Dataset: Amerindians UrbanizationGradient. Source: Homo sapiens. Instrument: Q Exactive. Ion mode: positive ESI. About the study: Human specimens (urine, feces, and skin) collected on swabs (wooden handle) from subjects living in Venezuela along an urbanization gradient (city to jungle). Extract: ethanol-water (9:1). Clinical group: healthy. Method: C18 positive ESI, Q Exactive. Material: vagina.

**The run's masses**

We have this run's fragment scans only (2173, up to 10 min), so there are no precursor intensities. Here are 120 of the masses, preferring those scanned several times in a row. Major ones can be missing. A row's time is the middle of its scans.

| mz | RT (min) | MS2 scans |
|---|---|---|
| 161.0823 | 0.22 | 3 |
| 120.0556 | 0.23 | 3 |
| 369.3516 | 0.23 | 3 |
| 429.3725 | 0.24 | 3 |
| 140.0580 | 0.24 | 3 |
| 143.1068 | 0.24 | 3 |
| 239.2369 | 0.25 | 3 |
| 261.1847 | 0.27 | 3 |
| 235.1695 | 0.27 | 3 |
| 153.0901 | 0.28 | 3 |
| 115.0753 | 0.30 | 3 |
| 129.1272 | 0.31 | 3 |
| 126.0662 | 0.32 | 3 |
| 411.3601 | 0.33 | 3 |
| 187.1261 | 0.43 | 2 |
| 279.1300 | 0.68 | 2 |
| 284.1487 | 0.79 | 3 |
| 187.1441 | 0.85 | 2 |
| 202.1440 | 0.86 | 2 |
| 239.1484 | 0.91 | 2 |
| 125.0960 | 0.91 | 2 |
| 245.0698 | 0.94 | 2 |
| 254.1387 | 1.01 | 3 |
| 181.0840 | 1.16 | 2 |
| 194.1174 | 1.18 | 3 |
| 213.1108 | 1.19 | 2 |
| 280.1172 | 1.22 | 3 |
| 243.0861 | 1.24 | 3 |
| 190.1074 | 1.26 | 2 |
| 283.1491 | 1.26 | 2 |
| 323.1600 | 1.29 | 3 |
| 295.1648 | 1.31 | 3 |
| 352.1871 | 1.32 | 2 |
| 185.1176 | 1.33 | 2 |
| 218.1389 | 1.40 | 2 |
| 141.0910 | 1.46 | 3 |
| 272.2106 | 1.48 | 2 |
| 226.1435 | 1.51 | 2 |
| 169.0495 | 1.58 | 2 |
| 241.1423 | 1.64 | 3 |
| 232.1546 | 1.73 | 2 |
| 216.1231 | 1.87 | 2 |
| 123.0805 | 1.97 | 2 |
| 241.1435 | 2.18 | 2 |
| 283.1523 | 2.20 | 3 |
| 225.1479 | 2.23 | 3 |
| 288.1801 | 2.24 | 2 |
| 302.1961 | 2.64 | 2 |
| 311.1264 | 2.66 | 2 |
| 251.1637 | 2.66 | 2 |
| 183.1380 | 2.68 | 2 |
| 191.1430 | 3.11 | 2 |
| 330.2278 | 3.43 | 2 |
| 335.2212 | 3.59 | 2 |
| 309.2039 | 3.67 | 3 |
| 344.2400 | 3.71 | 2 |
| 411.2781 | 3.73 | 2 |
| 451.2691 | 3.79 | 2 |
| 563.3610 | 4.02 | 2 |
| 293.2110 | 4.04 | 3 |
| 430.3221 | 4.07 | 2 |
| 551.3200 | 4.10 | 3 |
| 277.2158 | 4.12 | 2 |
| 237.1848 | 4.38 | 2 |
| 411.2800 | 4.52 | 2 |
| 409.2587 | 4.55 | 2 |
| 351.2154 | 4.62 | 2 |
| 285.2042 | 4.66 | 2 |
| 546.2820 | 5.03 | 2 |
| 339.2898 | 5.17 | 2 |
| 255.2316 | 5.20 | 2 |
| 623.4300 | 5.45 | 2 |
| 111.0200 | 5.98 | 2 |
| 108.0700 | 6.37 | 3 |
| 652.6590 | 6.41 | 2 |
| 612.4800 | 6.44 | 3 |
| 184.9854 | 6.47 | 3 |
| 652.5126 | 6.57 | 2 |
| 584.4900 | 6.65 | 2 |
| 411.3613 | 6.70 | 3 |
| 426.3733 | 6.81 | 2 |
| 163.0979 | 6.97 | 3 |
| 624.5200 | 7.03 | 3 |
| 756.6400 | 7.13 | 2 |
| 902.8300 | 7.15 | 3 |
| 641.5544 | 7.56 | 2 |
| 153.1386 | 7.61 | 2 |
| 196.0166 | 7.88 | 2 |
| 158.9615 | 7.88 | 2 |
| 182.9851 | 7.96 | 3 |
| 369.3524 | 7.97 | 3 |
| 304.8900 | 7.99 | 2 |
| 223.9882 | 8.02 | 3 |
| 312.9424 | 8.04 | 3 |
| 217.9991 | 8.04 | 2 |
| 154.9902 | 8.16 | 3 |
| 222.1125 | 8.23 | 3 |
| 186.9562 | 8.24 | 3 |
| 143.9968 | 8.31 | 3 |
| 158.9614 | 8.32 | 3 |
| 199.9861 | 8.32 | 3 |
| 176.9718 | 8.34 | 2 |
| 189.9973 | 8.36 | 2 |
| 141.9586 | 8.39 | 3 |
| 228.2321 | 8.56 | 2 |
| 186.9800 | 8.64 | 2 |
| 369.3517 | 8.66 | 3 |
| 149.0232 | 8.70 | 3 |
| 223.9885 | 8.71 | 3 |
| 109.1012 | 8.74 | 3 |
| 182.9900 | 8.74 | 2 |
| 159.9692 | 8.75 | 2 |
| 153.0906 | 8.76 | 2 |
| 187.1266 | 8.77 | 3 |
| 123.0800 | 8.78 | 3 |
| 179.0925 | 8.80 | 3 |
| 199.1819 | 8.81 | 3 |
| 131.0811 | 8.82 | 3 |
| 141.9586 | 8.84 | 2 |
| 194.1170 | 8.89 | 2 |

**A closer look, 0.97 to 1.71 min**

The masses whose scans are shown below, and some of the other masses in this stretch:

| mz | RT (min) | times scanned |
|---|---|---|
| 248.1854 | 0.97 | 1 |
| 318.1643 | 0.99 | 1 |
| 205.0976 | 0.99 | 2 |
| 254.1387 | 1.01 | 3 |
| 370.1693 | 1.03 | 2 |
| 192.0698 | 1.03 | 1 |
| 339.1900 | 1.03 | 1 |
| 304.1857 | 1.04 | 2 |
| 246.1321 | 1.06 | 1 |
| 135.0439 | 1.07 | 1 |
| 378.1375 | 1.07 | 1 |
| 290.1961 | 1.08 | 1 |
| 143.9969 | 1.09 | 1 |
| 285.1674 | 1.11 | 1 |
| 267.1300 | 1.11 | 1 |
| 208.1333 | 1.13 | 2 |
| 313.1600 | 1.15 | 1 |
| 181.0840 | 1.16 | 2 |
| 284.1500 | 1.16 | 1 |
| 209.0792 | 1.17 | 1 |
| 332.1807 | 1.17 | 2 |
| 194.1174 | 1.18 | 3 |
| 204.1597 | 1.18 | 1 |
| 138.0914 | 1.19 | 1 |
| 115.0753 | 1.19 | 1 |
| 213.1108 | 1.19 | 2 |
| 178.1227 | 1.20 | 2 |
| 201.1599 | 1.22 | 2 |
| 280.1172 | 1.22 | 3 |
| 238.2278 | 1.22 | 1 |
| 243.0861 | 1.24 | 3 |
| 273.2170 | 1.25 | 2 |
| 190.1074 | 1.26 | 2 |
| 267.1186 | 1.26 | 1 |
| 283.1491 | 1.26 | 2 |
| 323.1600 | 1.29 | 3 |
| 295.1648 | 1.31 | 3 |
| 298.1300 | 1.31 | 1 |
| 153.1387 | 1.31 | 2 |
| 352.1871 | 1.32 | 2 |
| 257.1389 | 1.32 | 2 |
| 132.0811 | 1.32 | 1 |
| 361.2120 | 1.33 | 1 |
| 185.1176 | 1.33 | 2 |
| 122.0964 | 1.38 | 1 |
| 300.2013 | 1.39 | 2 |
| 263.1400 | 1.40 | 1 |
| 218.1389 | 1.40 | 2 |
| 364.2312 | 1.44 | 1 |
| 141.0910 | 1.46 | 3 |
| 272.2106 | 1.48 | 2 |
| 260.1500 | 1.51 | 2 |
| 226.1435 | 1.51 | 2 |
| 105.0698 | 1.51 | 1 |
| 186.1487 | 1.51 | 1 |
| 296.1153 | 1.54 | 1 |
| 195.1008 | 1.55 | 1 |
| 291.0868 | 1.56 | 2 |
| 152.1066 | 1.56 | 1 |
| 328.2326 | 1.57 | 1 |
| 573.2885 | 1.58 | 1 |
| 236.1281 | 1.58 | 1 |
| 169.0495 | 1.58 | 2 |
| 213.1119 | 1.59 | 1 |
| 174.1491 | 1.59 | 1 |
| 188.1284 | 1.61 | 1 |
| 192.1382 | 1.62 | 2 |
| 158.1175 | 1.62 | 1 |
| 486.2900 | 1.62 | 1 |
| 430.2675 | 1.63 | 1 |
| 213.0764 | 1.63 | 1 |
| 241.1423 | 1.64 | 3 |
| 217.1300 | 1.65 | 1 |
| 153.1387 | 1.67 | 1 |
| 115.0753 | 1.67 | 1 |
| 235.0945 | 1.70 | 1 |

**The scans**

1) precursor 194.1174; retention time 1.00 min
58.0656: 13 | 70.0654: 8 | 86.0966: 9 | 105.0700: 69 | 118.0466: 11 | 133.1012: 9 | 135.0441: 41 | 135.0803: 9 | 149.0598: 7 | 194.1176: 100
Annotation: The ion is C11H16NO2+.
Annotated peaks: 58.0656 C3H8N+; 70.0654 C4H8N+; 86.0966 C5H12N+; 105.0700 C8H9+ loss of C3H7NO2; 135.0441 C8H7O2+ loss of C3H9N; 135.0803 C9H11O+ loss of C2H5NO; 149.0598 C9H9O2+ loss of C2H7N; 194.1176 C11H16NO2+ precursor

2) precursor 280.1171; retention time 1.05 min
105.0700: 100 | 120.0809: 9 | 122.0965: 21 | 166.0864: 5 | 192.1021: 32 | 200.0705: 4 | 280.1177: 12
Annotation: Ion C14H18NO5+, likely [M+H]+ of C14H17NO5; structure open. Class: Carboxylic acids and derivatives.
Annotated peaks: 105.0700 C8H9+; 120.0809 C8H10N+; 122.0965 C8H12N+; 166.0864 C9H12NO2+; 192.1021 C11H14NO2+ loss of C3H4O3; 200.0705 C12H10NO2+; 280.1177 C14H18NO5+ precursor

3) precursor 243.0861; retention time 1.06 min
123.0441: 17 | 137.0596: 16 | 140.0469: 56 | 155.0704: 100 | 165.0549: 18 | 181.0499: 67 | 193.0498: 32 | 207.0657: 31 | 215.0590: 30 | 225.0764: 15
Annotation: Formula C11H14O6 ([M+H]+), rings plus double bonds: 5. No structure assigned.
Annotated peaks: 123.0441 C7H7O2+; 137.0596 C8H9O2+; 140.0469 C7H8O3+•; 155.0704 C8H11O3+ loss of C3H4O3; 165.0549 C9H9O3+ loss of C2H6O3; 181.0499 C9H9O4+ loss of C2H6O2; 193.0498 C10H9O4+; 207.0657 C11H11O4+ loss of 2 H2O; 225.0764 C11H13O5+ loss of H2O

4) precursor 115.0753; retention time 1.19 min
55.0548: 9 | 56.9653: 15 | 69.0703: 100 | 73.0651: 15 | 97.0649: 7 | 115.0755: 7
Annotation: Ion C6H11O2+, likely [M+H]+ of C6H10O2; structure open. Class: Lactones.
Candidates for C6H10O2 [M+H]+, with the chance of each: Caprolactone, O=C1CCCCCO1 (0.27); 5-Hexanolide, CC1CCCC(=O)O1 (0.05); Gamma-Caprolactone, CCC1CCC(=O)O1 (0.04); not listed (0.64)
Annotated peaks: 55.0548 C4H7+ loss of C2H4O2; 69.0703 C5H9+ loss of CH2O2; 73.0651 C4H9O+ loss of C2H2O; 97.0649 C6H9O+ loss of H2O; 115.0755 C6H11O2+ precursor

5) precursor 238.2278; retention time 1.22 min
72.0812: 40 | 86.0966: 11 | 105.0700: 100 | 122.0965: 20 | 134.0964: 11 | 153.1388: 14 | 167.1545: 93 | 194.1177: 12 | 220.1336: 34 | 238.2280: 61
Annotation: Ion formula probably C14H28N3+.
Annotated peaks: 72.0812 C4H10N+; 86.0966 C5H12N+; 105.0700 C8H9+; 122.0965 C8H12N+; 153.1388 C9H17N2+ loss of C5H11N; 167.1545 C10H19N2+ loss of C4H9N; 238.2280 C14H28N3+ precursor

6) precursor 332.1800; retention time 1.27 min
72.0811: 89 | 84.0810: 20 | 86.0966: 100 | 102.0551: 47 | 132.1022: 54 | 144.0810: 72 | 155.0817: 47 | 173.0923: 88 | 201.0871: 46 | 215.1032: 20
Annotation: Ion C14H26N3O6+, likely [M+H]+ of C14H25N3O6; structure open.
Annotated peaks: 72.0811 C4H10N+; 84.0810 C5H10N+; 86.0966 C5H12N+; 102.0551 C4H8NO2+; 132.1022 C6H14NO2+; 144.0810 C10H10N+; 155.0817 C7H11N2O2+; 173.0923 C7H13N2O3+; 201.0871 C8H13N2O4+; 215.1032 C9H15N2O4+

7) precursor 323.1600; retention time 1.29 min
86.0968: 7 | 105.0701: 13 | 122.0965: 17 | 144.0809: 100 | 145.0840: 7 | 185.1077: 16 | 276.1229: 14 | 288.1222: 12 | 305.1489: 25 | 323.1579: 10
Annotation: Ion C16H23N2O5+, likely [M+H]+ of C16H22N2O5; structure open.
Candidates for C16H22N2O5 [M+H]+, with the chance of each: OCC1OC(O)C(NCCc2c[nH]c3ccccc23)C(O)C1O (in silico) (0.07); NCCc1cn(C2OC(CO)C(O)C(O)C2O)c2ccccc12 (0.06); OCC1OC(NCCc2c[nH]c3ccccc23)C(O)C(O)C1O (in silico) (0.03); not listed (0.84)
Annotated peaks: 86.0968 C5H12N+; 105.0701 C8H9+; 122.0965 C8H12N+; 144.0809 C10H10N+; 185.1077 C12H13N2+; 276.1229 C15H18NO4+ loss of CH5NO; 288.1222 C16H18NO4+ loss of H2O + NH3; 305.1489 C16H21N2O4+ loss of H2O; 323.1579 C16H23N2O5+ precursor

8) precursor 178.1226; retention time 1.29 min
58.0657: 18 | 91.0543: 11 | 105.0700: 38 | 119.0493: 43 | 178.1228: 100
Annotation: The ion is C11H16NO+.
Candidates for C11H16NO [M]+, with the chance of each: (2-formylphenyl)methyl-trimethylazanium, C[N+](C)(C)Cc1ccccc1C=O (0.16); trimethyl(phenacyl)azanium, C[N+](C)(C)CC(=O)c1ccccc1 (0.09); (3-formylphenyl)methyl-trimethylazanium, C[N+](C)(C)Cc1cccc(C=O)c1 (0.06); not listed (0.69)
Annotated peaks: 58.0657 C3H8N+; 91.0543 C7H7+ loss of C4H9NO; 105.0700 C8H9+ loss of C3H7NO; 119.0493 C8H7O+ loss of C3H9N; 178.1228 C11H16NO+ precursor

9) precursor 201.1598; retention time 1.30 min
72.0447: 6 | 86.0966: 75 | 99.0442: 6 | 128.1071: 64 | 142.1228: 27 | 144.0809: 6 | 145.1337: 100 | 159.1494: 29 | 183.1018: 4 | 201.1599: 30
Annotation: C10H20N2O2, [M+H]+, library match (level 2). SMILES CCC(=O)NCCCCCNC(C)=O.
Annotated peaks: 72.0447 C3H6NO+; 86.0966 C5H12N+; 128.1071 C7H14NO+ loss of C3H7NO; 142.1228 C8H16NO+ loss of C2H5NO; 145.1337 C7H17N2O+ loss of C3H4O; 159.1494 C8H19N2O+ loss of C2H2O; 201.1599 C10H21N2O2+ precursor

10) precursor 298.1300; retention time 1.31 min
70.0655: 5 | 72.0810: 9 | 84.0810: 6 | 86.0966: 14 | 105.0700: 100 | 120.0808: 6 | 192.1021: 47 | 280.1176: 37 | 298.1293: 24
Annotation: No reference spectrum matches. Ranked ion formulas (unconfirmed): C14H20NO6+ 0.67. Top candidate: [M+H]+ of C14H19NO6. If C14H20NO6+: fragments: 280.1176 C14H18NO5+, 192.1021 C11H14NO2+, 120.0808 C8H10N+, 105.0700 C8H9+, 86.0966 C5H12N+, 84.0810 C5H10N+, 72.0810 C4H10N+, 70.0655 C4H8N+.

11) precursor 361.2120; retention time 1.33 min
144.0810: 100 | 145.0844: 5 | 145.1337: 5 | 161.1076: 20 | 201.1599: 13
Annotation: Ion C20H29N2O4+, likely [M+H]+ of C20H28N2O4; structure open.
Candidates for C20H28N2O4 [M+H]+, with the chance of each: O=C(CCCCCCCC(O)C(=O)O)NCCc1c[nH]c2ccccc12 (in silico) (0.14); O=C(O)CCCCCCC(O)CC(=O)NCCc1c[nH]c2ccccc12 (in silico) (0.05); not listed (0.81)
Annotated peaks: 144.0810 C10H10N+; 145.1337 C7H17N2O+; 161.1076 C10H13N2+; 201.1599 C10H21N2O2+

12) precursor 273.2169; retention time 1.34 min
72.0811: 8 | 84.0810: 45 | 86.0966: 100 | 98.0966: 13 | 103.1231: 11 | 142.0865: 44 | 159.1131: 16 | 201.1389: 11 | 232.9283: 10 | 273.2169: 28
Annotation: Ion C14H29N2O3+, likely [M+H]+ of C14H28N2O3; structure open.
Annotated peaks: 72.0811 C4H10N+; 84.0810 C5H10N+; 86.0966 C5H12N+; 98.0966 C6H12N+; 103.1231 C5H15N2+; 142.0865 C7H12NO2+; 159.1131 C7H15N2O2+; 273.2169 C14H29N2O3+ precursor

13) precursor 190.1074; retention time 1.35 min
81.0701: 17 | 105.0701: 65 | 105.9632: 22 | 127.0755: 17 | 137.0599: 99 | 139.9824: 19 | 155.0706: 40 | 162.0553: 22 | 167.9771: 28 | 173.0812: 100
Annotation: Ion C8H16NO4+, likely [M+NH4]+ of C8H12O4; structure open.
Annotated peaks: 81.0701 C6H9+; 127.0755 C7H11O2+ loss of CH5NO2; 137.0599 C8H9O2+ loss of 2 H2O + NH3; 155.0706 C8H11O3+ loss of H2O + NH3; 173.0812 C8H13O4+ loss of NH3

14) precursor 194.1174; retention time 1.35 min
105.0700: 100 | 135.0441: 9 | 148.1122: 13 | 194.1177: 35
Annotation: The ion is C11H16NO2+.
Annotated peaks: 105.0700 C8H9+ loss of C3H7NO2; 135.0441 C8H7O2+ loss of C3H9N; 148.1122 C10H14N+ loss of CH2O2; 194.1177 C11H16NO2+ precursor

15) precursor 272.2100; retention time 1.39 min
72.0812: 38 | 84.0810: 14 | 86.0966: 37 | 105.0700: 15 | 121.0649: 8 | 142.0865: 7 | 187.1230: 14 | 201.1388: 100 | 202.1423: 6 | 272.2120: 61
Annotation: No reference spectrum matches. No confident formula. Small ions: 105.0700 C8H9+, 86.0966 C5H12N+, 84.0810 C5H10N+, 72.0812 C4H10N+. Often a marker: 86.0966 (leucine or isoleucine immonium); isomers are possible.

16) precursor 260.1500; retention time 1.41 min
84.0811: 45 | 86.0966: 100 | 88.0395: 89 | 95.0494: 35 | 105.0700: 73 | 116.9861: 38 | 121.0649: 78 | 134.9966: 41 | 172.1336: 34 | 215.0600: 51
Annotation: Ion formula probably C12H22NO5+. A better scan would help confirm this.
Annotated peaks: 95.0494 C6H7O+; 105.0700 C8H9+; 121.0649 C8H9O+; 172.1336 C9H18NO2+ loss of C3H4O3

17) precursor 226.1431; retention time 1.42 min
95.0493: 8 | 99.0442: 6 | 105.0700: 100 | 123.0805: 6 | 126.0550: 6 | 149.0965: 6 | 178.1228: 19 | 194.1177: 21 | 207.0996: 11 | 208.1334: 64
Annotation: Ion C12H20NO3+, likely [M+H]+ of C12H19NO3; structure open.
Annotated peaks: 95.0493 C6H7O+; 99.0442 C5H7O2+; 105.0700 C8H9+; 123.0805 C8H11O+; 126.0550 C6H8NO2+; 149.0965 C10H13O+ loss of C2H7NO2; 178.1228 C11H16NO+ loss of CH4O2; 194.1177 C11H16NO2+ loss of CH4O; 208.1334 C12H18NO2+ loss of H2O

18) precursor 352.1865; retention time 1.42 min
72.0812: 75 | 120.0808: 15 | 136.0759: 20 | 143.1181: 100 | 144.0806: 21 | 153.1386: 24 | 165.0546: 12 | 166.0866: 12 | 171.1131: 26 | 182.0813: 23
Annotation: Ion C17H26N3O5+, likely [M+H]+ of C17H25N3O5; structure open. Class: Polypeptides.
Candidates for C17H25N3O5 [M+H]+, with the chance of each: Ala-Val-Tyr, CC(N)C(=O)NC(C(=O)NC(Cc1ccc(O)cc1)C(=O)O)C(C)C (0.51); Val-Ala-Tyr, CC(NC(=O)C(N)C(C)C)C(=O)NC(Cc1ccc(O)cc1)C(=O)O (0.10); Gly-Leu-Tyr, CC(C)CC(NC(=O)CN)C(=O)NC(Cc1ccc(O)cc1)C(=O)O (0.08); not listed (0.31)
Annotated peaks: 72.0812 C4H10N+; 120.0808 C8H10N+; 136.0759 C8H10NO+; 143.1181 C7H15N2O+; 144.0806 C10H10N+; 153.1386 C9H17N2+; 165.0546 C9H9O3+; 166.0866 C9H12NO2+; 171.1131 C8H15N2O2+; 182.0813 C9H12NO3+

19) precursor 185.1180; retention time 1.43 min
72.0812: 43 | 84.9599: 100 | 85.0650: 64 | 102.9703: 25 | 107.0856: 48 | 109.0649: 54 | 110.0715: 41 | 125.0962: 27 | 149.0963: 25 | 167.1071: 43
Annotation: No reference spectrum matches. No confident formula. Precursor loses H2O to 167.1071, 2 H2O to 149.0963. Small ions: 107.0856 C8H11+.

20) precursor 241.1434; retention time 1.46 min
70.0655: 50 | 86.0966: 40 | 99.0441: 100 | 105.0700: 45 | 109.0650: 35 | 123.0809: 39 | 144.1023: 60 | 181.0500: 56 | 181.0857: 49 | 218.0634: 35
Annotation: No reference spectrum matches. No confident formula. Small ions: 123.0809 C8H11O+, 105.0700 C8H9+, 86.0966 C5H12N+, 70.0655 C4H8N+. Often a marker: 86.0966 (leucine or isoleucine immonium), 70.0655 (proline immonium); isomers are possible.

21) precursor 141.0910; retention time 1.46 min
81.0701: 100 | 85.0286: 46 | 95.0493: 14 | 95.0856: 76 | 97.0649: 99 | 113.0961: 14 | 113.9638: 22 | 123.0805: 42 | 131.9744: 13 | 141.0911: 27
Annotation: The ion is C8H13O2+.
Annotated peaks: 81.0701 C6H9+ loss of C2H4O2; 85.0286 C4H5O2+ loss of C4H8; 95.0493 C6H7O+ loss of C2H6O; 95.0856 C7H11+ loss of CH2O2; 97.0649 C6H9O+ loss of C2H4O; 113.0961 C7H13O+ loss of CO; 123.0805 C8H11O+ loss of H2O; 141.0911 C8H13O2+ precursor

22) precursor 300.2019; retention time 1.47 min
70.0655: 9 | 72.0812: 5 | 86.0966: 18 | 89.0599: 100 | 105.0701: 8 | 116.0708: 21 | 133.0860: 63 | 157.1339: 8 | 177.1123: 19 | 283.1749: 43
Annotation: The ion is C12H30NO7+. Class: Organooxygen compounds.
Annotated peaks: 89.0599 C4H9O2+; 105.0701 C8H9+; 283.1749 C12H27O7+ loss of NH3

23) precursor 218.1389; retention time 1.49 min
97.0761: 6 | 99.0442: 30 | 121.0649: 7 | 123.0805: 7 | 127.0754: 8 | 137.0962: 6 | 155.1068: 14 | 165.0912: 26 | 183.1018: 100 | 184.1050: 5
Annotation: Ion C10H20NO4+, likely [M+NH4]+ of C10H16O4; structure open.
Candidates for C10H16O4 [M+NH4]+, with the chance of each: 6,9-dioxo-decanoic acid, CC(=O)CCC(=O)CCCCC(=O)O (0.18); not listed (0.82)
Annotated peaks: 99.0442 C5H7O2+; 121.0649 C8H9O+; 123.0805 C8H11O+; 127.0754 C7H11O2+ loss of C3H9NO2; 137.0962 C9H13O+; 155.1068 C9H15O2+ loss of CH5NO2; 165.0912 C10H13O2+ loss of 2 H2O + NH3; 183.1018 C10H15O3+ loss of H2O + NH3

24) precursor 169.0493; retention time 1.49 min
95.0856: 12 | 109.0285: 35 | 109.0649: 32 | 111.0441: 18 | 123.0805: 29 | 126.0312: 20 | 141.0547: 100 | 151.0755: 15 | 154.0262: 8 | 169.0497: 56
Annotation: Ion C8H9O4+, likely [M+H]+ of C8H8O4; structure open.
Candidates for C8H8O4 [M+H]+, with the chance of each: 2,6-Dimethoxyquinone, COC1=CC(=O)C=C(OC)C1=O (0.18); 2,5-Dimethoxy-1,4-benzoquinone, COC1=CC(=O)C(OC)=CC1=O (0.14); 4,5-dimethoxycyclohexa-3,5-diene-1,2-dione, COC1=CC(=O)C(=O)C=C1OC (0.05); 3,5-dimethoxycyclohexa-3,5-diene-1,2-dione, COC1=CC(=O)C(=O)C(OC)=C1 (0.04); not listed (0.59)
Annotated peaks: 109.0285 C6H5O2+ loss of C2H4O2; 111.0441 C6H7O2+ loss of C2H2O2; 126.0312 C6H6O3+•; 141.0547 C7H9O3+ loss of CO; 169.0497 C8H9O4+ precursor

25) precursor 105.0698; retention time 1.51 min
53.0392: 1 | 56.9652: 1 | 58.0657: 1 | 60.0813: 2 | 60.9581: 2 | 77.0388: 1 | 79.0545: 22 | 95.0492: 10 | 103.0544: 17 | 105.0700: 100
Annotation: The ion is C8H9+.

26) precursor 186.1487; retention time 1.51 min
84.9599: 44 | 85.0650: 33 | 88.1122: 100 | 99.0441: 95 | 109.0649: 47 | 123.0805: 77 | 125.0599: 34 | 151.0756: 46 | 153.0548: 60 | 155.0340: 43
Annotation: The ion is C10H20NO2+.
Annotated peaks: 85.0650 C5H9O+; 88.1122 C5H14N+ loss of C5H6O2; 99.0441 C5H7O2+ loss of C5H13N; 109.0649 C7H9O+; 123.0805 C8H11O+

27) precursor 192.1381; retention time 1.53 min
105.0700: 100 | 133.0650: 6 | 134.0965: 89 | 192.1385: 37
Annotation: Ion C12H18NO+, likely [M+H]+ of C12H17NO; structure open.
Candidates for C12H17NO [M+H]+, with the chance of each: 4-(2-phenylethylamino)butan-2-one, CC(=O)CCNCCc1ccccc1 (0.40); not listed (0.60)
Annotated peaks: 105.0700 C8H9+ loss of C4H9NO; 133.0650 C9H9O+ loss of C3H9N; 134.0965 C9H12N+ loss of C3H6O; 192.1385 C12H18NO+ precursor

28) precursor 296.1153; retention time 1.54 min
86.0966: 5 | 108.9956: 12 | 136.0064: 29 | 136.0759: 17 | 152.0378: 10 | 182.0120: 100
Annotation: Ion C11H22NO6S+, likely [M+H]+ of C11H21NO6S; structure open. Class: Carboxylic acids and derivatives.
Candidates for C11H21NO6S [M+H]+, with the chance of each: CCCCCC(=O)CC(NCCS(=O)(=O)O)C(=O)O (in silico) (0.19); not listed (0.81)
Annotated peaks: 86.0966 C5H12N+; 108.9956 C2H5O3S+; 136.0064 C3H6NO3S+; 136.0759 C8H10NO+; 152.0378 C4H10NO3S+; 182.0120 C4H8NO5S+

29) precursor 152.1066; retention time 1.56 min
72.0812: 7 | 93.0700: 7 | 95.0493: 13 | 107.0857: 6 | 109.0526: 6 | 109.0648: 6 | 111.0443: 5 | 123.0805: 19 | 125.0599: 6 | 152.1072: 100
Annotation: Ion C9H14NO+, likely [M+H]+ of C9H13NO; structure open.
Annotated peaks: 72.0812 C4H10N+ loss of C5H4O; 93.0700 C7H9+ loss of C2H5NO; 95.0493 C6H7O+ loss of C3H7N; 107.0857 C8H11+ loss of CH3NO; 109.0526 C6H7NO+•; 109.0648 C7H9O+ loss of C2H5N; 123.0805 C8H11O+ loss of CH3N; 152.1072 C9H14NO+ precursor

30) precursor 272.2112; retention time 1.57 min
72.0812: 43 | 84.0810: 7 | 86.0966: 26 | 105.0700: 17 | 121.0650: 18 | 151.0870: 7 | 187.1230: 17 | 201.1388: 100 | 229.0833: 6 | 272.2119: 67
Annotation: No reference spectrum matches. No confident formula. Small ions: 105.0700 C8H9+, 86.0966 C5H12N+, 84.0810 C5H10N+, 72.0812 C4H10N+. Often a marker: 86.0966 (leucine or isoleucine immonium); isomers are possible.

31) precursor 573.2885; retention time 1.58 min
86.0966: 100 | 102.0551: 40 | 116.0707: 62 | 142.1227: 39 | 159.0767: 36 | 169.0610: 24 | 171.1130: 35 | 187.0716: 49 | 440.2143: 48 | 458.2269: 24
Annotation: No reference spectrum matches. No confident formula. Small ions: 116.0707 C5H10NO2+, 102.0551 C4H8NO2+, 86.0966 C5H12N+. Often a marker: 86.0966 (leucine or isoleucine immonium); isomers are possible.

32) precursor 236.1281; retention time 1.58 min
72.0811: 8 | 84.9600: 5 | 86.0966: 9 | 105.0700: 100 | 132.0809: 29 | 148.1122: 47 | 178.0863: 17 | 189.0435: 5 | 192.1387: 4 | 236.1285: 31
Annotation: Ion C13H18NO3+, likely [M+H]+ of C13H17NO3; structure open.
Candidates for C13H17NO3 [M+H]+, with the chance of each: CC(=O)CC(NCCc1ccccc1)C(=O)O (in silico) (0.20); not listed (0.80)
Annotated peaks: 72.0811 C4H10N+; 86.0966 C5H12N+; 105.0700 C8H9+; 132.0809 C9H10N+; 148.1122 C10H14N+ loss of C3H4O3; 178.0863 C10H12NO2+ loss of C3H6O; 192.1387 C12H18NO+ loss of CO2; 236.1285 C13H18NO3+ precursor

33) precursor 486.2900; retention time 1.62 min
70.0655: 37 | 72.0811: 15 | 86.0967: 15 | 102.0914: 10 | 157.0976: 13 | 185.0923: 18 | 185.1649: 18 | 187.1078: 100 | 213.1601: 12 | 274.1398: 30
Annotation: Ion C22H40N5O7+, likely [M+H]+ of C22H39N5O7; structure open. Class: Polypeptides.
Candidates for C22H39N5O7 [M+H]+, with the chance of each: CC(C)CC(NC(=O)C(N)C(C)C)C(=O)NC(CO)C(=O)N1CCCC1C(=O)NC(C)C(=O)O (0.11); CCC(C)C(NC(=O)C(N)C(C)C)C(=O)NC(CO)C(=O)N1CCCC1C(=O)NC(C)C(=O)O (in silico) (0.03); not listed (0.86)
Annotated peaks: 70.0655 C4H8N+; 72.0811 C4H10N+; 86.0967 C5H12N+; 102.0914 C5H12NO+; 157.0976 C7H13N2O2+; 185.0923 C8H13N2O3+; 185.1649 C10H21N2O+; 187.1078 C8H15N2O3+; 213.1601 C11H21N2O2+; 274.1398 C11H20N3O5+

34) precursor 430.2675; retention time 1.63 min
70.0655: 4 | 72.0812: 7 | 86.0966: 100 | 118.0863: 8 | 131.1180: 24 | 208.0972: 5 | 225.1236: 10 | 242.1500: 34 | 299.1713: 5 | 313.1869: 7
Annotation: Ion C19H36N5O6+, likely [M+H]+ of C19H35N5O6; structure open. Class: Carboxylic acids and derivatives.
Candidates for C19H35N5O6 [M+H]+, with the chance of each: CC(C)CC(N)C(=O)NC(CCC(N)=O)C(=O)NC(C)C(=O)NC(C(=O)O)C(C)C (0.24); CCC(C)C(N)C(=O)NC(CCC(N)=O)C(=O)NC(C)C(=O)NC(C(=O)O)C(C)C (in silico) (0.15); not listed (0.61)
Annotated peaks: 70.0655 C4H8N+; 72.0812 C4H10N+; 86.0966 C5H12N+; 118.0863 C5H12NO2+; 131.1180 C6H15N2O+; 208.0972 C11H14NO3+; 225.1236 C11H17N2O3+; 242.1500 C11H20N3O3+; 299.1713 C13H23N4O4+; 313.1869 C14H25N4O4+

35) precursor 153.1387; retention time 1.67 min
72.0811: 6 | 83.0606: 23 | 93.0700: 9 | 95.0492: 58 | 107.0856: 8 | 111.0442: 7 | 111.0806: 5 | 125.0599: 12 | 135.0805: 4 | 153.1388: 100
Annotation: Ion formula probably C9H17N2+.

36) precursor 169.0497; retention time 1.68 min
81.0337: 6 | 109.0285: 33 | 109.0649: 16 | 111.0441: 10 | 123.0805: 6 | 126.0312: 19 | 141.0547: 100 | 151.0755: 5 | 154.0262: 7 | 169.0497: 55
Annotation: Ion C8H9O4+, likely [M+H]+ of C8H8O4; structure open.
Annotated peaks: 81.0337 C5H5O+ loss of C3H4O3; 109.0285 C6H5O2+ loss of C2H4O2; 111.0441 C6H7O2+ loss of C2H2O2; 126.0312 C6H6O3+•; 141.0547 C7H9O3+ loss of CO; 169.0497 C8H9O4+ precursor

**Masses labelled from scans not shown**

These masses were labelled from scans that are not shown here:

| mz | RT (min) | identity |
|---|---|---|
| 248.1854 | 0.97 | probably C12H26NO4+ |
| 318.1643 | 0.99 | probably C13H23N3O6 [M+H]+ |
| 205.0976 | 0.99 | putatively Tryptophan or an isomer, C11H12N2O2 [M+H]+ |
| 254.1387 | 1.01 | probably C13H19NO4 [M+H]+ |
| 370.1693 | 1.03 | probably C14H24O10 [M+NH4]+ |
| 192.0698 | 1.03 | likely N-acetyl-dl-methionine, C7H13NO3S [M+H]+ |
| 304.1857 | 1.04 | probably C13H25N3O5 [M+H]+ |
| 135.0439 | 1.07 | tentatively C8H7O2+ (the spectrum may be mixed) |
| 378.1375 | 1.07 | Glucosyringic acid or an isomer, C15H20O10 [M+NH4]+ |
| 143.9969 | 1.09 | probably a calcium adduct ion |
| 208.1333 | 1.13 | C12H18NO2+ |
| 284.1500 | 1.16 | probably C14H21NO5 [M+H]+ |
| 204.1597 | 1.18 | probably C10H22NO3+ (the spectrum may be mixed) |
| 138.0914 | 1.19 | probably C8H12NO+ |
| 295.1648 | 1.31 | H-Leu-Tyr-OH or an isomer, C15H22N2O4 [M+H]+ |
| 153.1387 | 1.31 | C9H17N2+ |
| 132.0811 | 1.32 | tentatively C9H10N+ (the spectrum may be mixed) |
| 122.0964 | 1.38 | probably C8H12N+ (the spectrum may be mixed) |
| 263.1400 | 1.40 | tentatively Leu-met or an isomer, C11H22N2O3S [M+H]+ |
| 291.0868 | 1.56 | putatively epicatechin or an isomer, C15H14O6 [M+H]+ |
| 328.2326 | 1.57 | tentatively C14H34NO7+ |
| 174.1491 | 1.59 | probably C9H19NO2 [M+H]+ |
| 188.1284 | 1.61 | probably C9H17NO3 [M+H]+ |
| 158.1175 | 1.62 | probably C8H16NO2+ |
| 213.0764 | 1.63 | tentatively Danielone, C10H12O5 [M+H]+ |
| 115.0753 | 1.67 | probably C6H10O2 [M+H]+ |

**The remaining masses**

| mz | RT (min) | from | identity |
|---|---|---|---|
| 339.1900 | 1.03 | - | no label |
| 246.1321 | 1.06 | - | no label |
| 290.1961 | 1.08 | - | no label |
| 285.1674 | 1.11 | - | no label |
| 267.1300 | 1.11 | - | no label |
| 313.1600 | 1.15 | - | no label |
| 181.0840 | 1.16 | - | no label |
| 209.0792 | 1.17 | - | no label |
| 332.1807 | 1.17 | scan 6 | probably C14H25N3O6 [M+H]+ |
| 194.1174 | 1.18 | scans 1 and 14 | C11H16NO2+ |
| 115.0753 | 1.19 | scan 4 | probably C6H10O2 [M+H]+ |
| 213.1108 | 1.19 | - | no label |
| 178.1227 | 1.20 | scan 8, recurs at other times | C11H16NO+ (perhaps background, or a peak's tail) |
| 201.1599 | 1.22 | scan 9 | putatively CCC(=O)NCCCCCNC(C)=O, C10H20N2O2 [M+H]+ |
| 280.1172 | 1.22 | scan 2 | probably C14H17NO5 [M+H]+ |
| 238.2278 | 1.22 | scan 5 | tentatively C14H28N3+ |
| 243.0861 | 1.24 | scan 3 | probably C11H14O6 [M+H]+ |
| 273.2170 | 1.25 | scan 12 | probably C14H28N2O3 [M+H]+ |
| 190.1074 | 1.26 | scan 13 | probably C8H12O4 [M+NH4]+ |
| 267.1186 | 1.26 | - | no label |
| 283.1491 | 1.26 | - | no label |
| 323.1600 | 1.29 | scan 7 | probably C16H22N2O5 [M+H]+ |
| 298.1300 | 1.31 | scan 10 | no label |
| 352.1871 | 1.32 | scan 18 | probably C17H25N3O5 [M+H]+ |
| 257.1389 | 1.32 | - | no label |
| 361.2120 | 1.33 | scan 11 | probably C20H28N2O4 [M+H]+ |
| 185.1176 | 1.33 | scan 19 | no label |
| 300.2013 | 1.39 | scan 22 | C12H30NO7+ |
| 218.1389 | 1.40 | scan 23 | probably C10H16O4 [M+NH4]+ |
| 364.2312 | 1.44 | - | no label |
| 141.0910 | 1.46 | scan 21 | C8H13O2+ |
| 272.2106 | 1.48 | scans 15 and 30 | no label |
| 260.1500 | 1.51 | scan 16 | tentatively C12H22NO5+ |
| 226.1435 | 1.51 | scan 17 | probably C12H19NO3 [M+H]+ |
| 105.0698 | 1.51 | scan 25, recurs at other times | probably C8H9+ (perhaps background, or a peak's tail) |
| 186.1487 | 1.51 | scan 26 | C10H20NO2+ |
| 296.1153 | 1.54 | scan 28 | probably C11H21NO6S [M+H]+ |
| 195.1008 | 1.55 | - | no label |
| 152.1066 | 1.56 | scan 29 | probably C9H13NO [M+H]+ |
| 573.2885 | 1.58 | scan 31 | no label |
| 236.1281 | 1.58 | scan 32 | probably C13H17NO3 [M+H]+ |
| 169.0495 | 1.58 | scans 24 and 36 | probably C8H8O4 [M+H]+ |
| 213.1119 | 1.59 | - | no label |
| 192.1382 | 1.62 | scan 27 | probably C12H17NO [M+H]+ |
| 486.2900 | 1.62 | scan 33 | probably C22H39N5O7 [M+H]+ |
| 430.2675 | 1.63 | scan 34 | probably C19H35N5O6 [M+H]+ |
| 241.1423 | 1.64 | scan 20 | no label |
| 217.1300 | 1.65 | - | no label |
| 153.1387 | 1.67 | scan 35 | tentatively C9H17N2+ |
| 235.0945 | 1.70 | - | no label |